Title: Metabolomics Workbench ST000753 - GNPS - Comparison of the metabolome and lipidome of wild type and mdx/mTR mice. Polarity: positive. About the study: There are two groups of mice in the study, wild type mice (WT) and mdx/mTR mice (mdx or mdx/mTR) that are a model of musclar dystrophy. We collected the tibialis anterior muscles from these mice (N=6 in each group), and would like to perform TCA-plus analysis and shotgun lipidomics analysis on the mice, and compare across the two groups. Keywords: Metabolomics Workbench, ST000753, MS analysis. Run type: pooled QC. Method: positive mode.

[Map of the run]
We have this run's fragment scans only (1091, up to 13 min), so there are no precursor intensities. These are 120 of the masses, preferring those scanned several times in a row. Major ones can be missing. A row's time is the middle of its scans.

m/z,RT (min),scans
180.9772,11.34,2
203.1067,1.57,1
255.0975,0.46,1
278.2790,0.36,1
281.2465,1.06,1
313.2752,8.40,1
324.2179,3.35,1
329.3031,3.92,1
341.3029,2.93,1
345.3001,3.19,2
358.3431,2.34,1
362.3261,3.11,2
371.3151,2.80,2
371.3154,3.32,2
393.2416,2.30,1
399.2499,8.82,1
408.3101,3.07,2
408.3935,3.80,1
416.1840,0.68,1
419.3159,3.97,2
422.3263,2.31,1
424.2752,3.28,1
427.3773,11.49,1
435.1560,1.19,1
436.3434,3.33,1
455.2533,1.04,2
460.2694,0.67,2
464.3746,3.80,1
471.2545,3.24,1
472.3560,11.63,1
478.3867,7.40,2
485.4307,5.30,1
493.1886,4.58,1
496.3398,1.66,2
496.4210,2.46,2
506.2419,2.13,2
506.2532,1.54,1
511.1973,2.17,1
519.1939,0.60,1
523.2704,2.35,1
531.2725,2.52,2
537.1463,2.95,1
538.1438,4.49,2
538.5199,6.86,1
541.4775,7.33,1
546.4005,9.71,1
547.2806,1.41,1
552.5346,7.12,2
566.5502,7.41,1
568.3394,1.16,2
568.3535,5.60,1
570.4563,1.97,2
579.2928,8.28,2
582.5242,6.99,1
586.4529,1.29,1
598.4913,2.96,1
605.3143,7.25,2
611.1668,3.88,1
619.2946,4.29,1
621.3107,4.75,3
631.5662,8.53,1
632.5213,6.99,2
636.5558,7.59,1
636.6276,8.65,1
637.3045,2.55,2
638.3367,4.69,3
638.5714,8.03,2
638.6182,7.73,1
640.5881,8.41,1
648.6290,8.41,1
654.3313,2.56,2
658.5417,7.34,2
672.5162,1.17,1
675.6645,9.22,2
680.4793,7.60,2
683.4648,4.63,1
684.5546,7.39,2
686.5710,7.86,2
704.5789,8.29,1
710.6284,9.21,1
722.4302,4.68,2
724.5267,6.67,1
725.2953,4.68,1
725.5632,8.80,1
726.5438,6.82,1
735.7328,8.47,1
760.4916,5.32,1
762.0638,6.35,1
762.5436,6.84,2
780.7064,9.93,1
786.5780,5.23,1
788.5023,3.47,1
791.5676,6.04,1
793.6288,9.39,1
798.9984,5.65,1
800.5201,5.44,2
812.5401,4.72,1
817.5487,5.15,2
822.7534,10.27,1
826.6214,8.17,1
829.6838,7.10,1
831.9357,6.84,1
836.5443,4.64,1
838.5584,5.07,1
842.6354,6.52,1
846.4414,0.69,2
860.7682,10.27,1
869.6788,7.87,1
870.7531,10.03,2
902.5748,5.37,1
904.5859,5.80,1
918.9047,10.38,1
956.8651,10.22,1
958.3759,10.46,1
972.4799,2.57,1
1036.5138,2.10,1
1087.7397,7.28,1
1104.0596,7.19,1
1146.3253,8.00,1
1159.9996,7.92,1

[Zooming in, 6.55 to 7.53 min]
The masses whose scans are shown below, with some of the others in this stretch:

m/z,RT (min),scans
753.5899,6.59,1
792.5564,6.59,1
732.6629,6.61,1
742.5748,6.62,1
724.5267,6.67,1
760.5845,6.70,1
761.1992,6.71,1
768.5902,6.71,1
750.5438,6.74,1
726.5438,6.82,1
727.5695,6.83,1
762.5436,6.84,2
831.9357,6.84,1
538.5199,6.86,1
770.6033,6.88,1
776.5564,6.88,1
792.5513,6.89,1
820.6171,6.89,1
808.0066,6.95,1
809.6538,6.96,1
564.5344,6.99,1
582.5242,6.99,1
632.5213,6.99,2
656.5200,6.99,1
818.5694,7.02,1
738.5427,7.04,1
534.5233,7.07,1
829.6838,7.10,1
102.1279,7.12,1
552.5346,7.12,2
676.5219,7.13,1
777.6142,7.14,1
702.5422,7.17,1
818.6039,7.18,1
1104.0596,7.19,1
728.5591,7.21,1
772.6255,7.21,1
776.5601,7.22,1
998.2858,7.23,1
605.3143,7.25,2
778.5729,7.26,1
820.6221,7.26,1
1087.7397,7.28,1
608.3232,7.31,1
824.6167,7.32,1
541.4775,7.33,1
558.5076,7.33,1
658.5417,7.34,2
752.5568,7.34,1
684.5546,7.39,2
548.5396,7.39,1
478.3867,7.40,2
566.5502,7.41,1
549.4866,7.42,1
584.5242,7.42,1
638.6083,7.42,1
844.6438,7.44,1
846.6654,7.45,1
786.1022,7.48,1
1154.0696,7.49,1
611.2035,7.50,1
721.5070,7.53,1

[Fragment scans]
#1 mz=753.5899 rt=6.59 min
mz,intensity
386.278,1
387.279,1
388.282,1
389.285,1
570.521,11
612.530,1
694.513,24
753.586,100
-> Lipid SM 36:1;O2 (C41H83N2O6P, [M+Na]+); chains and positions are not fixed.
Peak assignments:
  694.513 C38H74NNaO6P+ loss of C3H9N
  753.586 C41H83N2NaO6P+ precursor

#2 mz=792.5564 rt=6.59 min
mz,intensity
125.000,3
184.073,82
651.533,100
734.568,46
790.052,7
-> Tentative composition C45H79NO8P+.

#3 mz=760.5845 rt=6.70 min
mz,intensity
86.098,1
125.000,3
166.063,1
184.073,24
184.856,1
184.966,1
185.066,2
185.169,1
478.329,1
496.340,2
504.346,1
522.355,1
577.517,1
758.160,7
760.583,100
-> Lipid: PC 34:1 (C42H82NO8P, [M+H]+).
Peak assignments:
  125.000 C2H6O4P+
  184.073 C5H15NO4P+
  496.340 C24H51NO7P+
  504.346 C26H51NO6P+
  577.517 C37H69O4+
  760.583 C42H83NO8P+ precursor

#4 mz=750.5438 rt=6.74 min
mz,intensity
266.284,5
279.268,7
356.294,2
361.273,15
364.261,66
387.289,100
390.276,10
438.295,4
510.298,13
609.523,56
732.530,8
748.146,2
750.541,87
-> Likely formula C43H76NO7P ([M+H]+, ion C43H77NO7P+). Likely class: Glycerophospholipids.
Peak assignments:
  266.284 C18H36N+
  279.268 C19H35O+
  361.273 C23H37O3+
  364.261 C18H39NO4P+
  387.289 C25H39O3+
  390.276 C20H41NO4P+
  510.298 C27H45NO6P+
  609.523 C41H69O3+
  732.530 C43H75NO6P+ loss of H2O
  750.541 C43H77NO7P+ precursor

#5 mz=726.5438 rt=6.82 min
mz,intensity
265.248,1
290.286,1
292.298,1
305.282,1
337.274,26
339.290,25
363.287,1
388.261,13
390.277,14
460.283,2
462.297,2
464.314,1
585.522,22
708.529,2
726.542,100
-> Likely formula C41H76NO7P ([M+H]+, ion C41H77NO7P+).
Peak assignments:
  337.274 C21H37O3+
  339.290 C21H39O3+
  388.261 C20H39NO4P+
  390.277 C20H41NO4P+
  460.283 C23H43NO6P+
  462.297 C23H45NO6P+
  585.522 C39H69O3+
  708.529 C41H75NO6P+ loss of H2O
  726.542 C41H77NO7P+ precursor

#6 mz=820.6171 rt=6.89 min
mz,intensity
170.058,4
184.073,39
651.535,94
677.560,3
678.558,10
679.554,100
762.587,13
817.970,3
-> Tentative composition C48H87NO7P+.
Peak assignments:
  170.058 C4H13NO4P+
  184.073 C5H15NO4P+
  678.558 C41H77NO4P+

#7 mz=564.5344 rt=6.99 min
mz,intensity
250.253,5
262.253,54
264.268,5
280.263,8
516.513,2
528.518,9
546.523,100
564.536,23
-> Tentatively the lipid Cer 36:2;O2 (C36H69NO3, [M+H]+).
Peak assignments:
  250.253 C17H32N+
  262.253 C18H32N+
  264.268 C18H34N+
  280.263 C18H34NO+
  546.523 C36H68NO2+ loss of H2O
  564.536 C36H70NO3+ precursor

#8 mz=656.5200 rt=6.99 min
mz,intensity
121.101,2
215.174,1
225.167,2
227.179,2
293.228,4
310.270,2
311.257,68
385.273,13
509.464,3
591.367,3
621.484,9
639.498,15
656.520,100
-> Precursor loses H2O + NH3 to 621.484.

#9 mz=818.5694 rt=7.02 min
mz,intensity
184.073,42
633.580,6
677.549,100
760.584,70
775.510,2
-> Tentative composition C47H81NO8P+.

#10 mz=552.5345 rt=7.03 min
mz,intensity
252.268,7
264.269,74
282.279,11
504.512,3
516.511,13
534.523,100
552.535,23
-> Fragments are those of a ceramide. Mass fits Cer 18:1;O2/17:0, C35H69NO3, as [M+H]+.
Peak assignments:
  252.268 C17H34N+
  264.269 C18H34N+
  282.279 C18H36NO+
  516.511 C35H66NO+ loss of 2 H2O
  534.523 C35H68NO2+ loss of H2O
  552.535 C35H70NO3+ precursor

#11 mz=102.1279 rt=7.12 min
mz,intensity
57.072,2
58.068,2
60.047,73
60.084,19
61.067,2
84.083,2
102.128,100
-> Tentative composition C6H16N+.

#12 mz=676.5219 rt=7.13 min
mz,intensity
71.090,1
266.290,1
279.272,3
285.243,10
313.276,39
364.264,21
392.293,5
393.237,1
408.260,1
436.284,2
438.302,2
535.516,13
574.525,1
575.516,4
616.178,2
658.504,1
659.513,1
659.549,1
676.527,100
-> Tentatively the lipid PE O-32:1 (C37H74NO7P, [M+H]+).
Peak assignments:
  285.243 C17H33O3+
  313.276 C22H35N+•
  364.264 C25H34NO+
  392.293 C20H43NO4P+
  436.284 C21H43NO6P+
  575.516 C34H72O4P+
  676.527 C37H75NO7P+ precursor

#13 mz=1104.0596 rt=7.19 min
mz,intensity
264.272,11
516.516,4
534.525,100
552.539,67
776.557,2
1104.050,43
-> Appears at about the same time as scan 10, and together they fit one molecule, C35H69NO3, as [M+H]+ there and [2M+H]+ here. That would make the ion C70H139N2O6+.

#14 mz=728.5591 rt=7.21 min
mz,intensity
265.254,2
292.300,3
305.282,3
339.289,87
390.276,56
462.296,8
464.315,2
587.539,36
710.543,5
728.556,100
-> Tentatively the lipid PE O-36:3 (C41H78NO7P, [M+H]+).
Peak assignments:
  339.289 C21H39O3+
  390.276 C20H41NO4P+
  462.296 C23H45NO6P+
  587.539 C39H71O3+
  728.556 C41H79NO7P+ precursor

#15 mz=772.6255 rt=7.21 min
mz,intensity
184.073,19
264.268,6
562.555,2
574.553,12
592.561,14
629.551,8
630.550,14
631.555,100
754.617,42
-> Tentative composition C44H86NO9+. A better scan would help confirm this.

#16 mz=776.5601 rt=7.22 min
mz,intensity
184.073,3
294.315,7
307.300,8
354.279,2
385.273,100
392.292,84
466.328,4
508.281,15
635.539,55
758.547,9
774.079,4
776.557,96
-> Tentatively the lipid PE O-40:7 (C45H78NO7P, [M+H]+).
Peak assignments:
  294.315 C20H40N+
  307.300 C21H39O+
  392.292 C20H43NO4P+
  508.281 C27H43NO6P+
  758.547 C45H77NO6P+ loss of H2O
  776.557 C45H79NO7P+ precursor

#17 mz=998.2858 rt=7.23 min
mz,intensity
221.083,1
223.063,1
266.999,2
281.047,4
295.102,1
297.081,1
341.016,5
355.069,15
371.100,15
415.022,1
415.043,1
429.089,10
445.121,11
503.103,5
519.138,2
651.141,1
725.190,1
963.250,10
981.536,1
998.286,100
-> Likely siloxane background ion.

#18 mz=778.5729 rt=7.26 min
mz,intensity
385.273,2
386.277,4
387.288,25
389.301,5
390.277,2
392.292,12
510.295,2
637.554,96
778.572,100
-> The ion is C45H81NO7P+.

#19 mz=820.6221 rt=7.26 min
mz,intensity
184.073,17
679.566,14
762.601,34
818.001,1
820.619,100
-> Tentative composition C48H87NO7P+.

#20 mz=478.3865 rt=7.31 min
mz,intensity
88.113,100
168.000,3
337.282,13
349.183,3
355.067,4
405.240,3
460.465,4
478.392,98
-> Tentative composition C29H52NO4+. A better scan would help confirm this.

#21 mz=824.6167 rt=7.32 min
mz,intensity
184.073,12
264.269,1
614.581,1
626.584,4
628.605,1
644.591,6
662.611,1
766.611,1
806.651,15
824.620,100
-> Tentative composition C47H87NO8P+.
Peak assignments:
  184.073 C5H15NO4P+
  264.269 C18H34N+
  662.611 C42H80NO4+
  766.611 C45H85NO6P+ loss of C2H2O2
  824.620 C47H87NO8P+ precursor

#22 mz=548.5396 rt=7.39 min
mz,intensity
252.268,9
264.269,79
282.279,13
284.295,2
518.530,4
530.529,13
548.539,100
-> The ion is C36H70NO2+.
Peak assignments:
  252.268 C17H34N+
  264.269 C18H34N+
  282.279 C18H36NO+
  518.530 C35H68NO+ loss of CH2O
  530.529 C36H68NO+ loss of H2O
  548.539 C36H70NO2+ precursor

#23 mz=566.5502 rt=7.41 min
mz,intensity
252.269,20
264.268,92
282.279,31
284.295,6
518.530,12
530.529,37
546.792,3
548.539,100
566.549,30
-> The fragments point to ceramide: Cer 18:1;O2/18:0, C36H71NO3, [M+H]+. Double-bond positions are not determined.
Peak assignments:
  252.269 C17H34N+
  264.268 C18H34N+
  282.279 C18H36NO+
  284.295 C18H38NO+
  518.530 C35H68NO+ loss of CH4O2
  530.529 C36H68NO+ loss of 2 H2O
  548.539 C36H70NO2+ loss of H2O
  566.549 C36H72NO3+ precursor

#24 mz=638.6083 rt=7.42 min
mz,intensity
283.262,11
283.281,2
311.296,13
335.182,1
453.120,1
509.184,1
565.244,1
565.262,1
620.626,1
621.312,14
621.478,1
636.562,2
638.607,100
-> Tentative composition C40H80NO4+.
Peak assignments:
  283.262 C18H35O2+
  311.296 C20H39O2+
  638.607 C40H80NO4+ precursor

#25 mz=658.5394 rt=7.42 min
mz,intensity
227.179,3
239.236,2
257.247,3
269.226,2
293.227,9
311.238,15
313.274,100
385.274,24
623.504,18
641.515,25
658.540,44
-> Level 3: DG 16:0_22:6 | C41H68O5 | [M+NH4]+.
Peak assignments:
  293.227 C22H29+
  311.238 C22H31O+
  313.274 C19H37O3+
  385.274 C25H37O3+
  623.504 C41H67O4+ loss of H2O + NH3
  641.515 C41H69O5+ loss of NH3
  658.540 C41H72NO5+ precursor

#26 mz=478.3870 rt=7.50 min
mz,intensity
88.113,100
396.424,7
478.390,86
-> The ion is C29H52NO4+. A better scan would help confirm this.
Peak assignments:
  88.113 C5H14N+
  478.390 C29H52NO4+ precursor

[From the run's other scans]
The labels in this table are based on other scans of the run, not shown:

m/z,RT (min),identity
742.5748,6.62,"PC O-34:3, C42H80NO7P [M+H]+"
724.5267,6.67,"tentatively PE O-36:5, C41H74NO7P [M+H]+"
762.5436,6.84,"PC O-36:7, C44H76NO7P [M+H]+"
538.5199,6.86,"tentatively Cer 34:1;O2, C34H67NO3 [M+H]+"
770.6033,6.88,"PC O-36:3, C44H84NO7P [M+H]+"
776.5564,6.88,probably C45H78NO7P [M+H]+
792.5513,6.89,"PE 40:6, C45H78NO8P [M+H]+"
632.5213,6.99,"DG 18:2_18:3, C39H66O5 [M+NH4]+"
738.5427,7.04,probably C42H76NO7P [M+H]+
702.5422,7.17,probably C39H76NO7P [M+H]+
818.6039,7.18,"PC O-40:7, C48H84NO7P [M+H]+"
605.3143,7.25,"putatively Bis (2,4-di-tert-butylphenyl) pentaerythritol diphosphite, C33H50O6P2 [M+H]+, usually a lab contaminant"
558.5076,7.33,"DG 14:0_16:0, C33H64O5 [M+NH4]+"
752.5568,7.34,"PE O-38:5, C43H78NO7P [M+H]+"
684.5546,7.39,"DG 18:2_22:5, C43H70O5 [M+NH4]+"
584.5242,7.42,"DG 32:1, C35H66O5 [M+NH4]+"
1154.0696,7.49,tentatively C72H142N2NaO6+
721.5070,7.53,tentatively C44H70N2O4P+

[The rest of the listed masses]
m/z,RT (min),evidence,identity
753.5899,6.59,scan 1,"SM 36:1;O2, C41H83N2O6P [M+Na]+"
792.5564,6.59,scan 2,tentatively C45H79NO8P+
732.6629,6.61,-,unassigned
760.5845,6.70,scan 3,"PC 34:1, C42H82NO8P [M+H]+"
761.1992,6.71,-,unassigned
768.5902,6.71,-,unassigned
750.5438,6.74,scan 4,probably C43H76NO7P [M+H]+
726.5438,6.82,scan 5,probably C41H76NO7P [M+H]+
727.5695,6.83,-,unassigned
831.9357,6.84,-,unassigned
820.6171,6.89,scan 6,tentatively C48H87NO7P+
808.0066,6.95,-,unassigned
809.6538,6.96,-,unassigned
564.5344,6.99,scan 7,"tentatively Cer 36:2;O2, C36H69NO3 [M+H]+"
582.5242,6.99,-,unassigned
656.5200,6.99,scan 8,unassigned
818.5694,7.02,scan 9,tentatively C47H81NO8P+
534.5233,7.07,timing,probably [M+H-H2O]+ of the molecule that gives 552.5346 (Cer 18:1;O2/17:0)
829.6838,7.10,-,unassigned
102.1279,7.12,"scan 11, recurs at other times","tentatively C6H16N+ (perhaps background, or a peak's tail)"
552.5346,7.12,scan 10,"Cer 18:1;O2/17:0, C35H69NO3 [M+H]+"
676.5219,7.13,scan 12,"tentatively PE O-32:1, C37H74NO7P [M+H]+"
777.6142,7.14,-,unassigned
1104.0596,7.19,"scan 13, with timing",probably [2M+H]+ of the molecule that gives 552.5346 (Cer 18:1;O2/17:0)
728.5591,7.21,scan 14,"tentatively PE O-36:3, C41H78NO7P [M+H]+"
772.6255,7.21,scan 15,tentatively C44H86NO9+
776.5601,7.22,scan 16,"tentatively PE O-40:7, C45H78NO7P [M+H]+"
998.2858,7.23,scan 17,probably a siloxane background ion
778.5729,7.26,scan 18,probably C45H81NO7P+
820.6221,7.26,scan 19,tentatively C48H87NO7P+
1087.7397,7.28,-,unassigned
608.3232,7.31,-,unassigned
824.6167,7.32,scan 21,tentatively C47H87NO8P+
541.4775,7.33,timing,probably [M+H]+ of the molecule that gives 558.5076 (DG 14:0_16:0)
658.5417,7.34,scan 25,"DG 16:0_22:6, C41H68O5 [M+NH4]+"
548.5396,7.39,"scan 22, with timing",probably [M+H-H2O]+ of the molecule that gives 566.5502 (Cer 18:1;O2/18:0)
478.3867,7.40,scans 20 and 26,tentatively C29H52NO4+
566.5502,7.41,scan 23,"Cer 18:1;O2/18:0, C36H71NO3 [M+H]+"
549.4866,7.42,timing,probably [M+H-H2O]+ of the molecule that gives 584.5242 (DG 32:1)
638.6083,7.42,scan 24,tentatively C40H80NO4+
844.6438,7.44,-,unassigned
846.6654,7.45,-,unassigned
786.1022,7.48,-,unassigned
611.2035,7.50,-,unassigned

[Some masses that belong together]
- At 7.12 min, 3 masses probably come from one molecule, Cer 18:1;O2/17:0 (C35H69NO3): 552.5346 [M+H]+, 534.5233 [M+H-H2O]+ and 1104.0596 [2M+H]+.
- At 7.33 min, 2 masses probably come from one molecule, DG 14:0_16:0 (C33H64O5): 558.5076 [M+NH4]+ and 541.4775 [M+H]+.
- At 7.41 min, 2 masses probably come from one molecule, Cer 18:1;O2/18:0 (C36H71NO3): 566.5502 [M+H]+ and 548.5396 [M+H-H2O]+.
- At 7.42 min, 2 masses probably come from one molecule, DG 32:1 (C35H66O5): 584.5242 [M+NH4]+ and 549.4866 [M+H-H2O]+.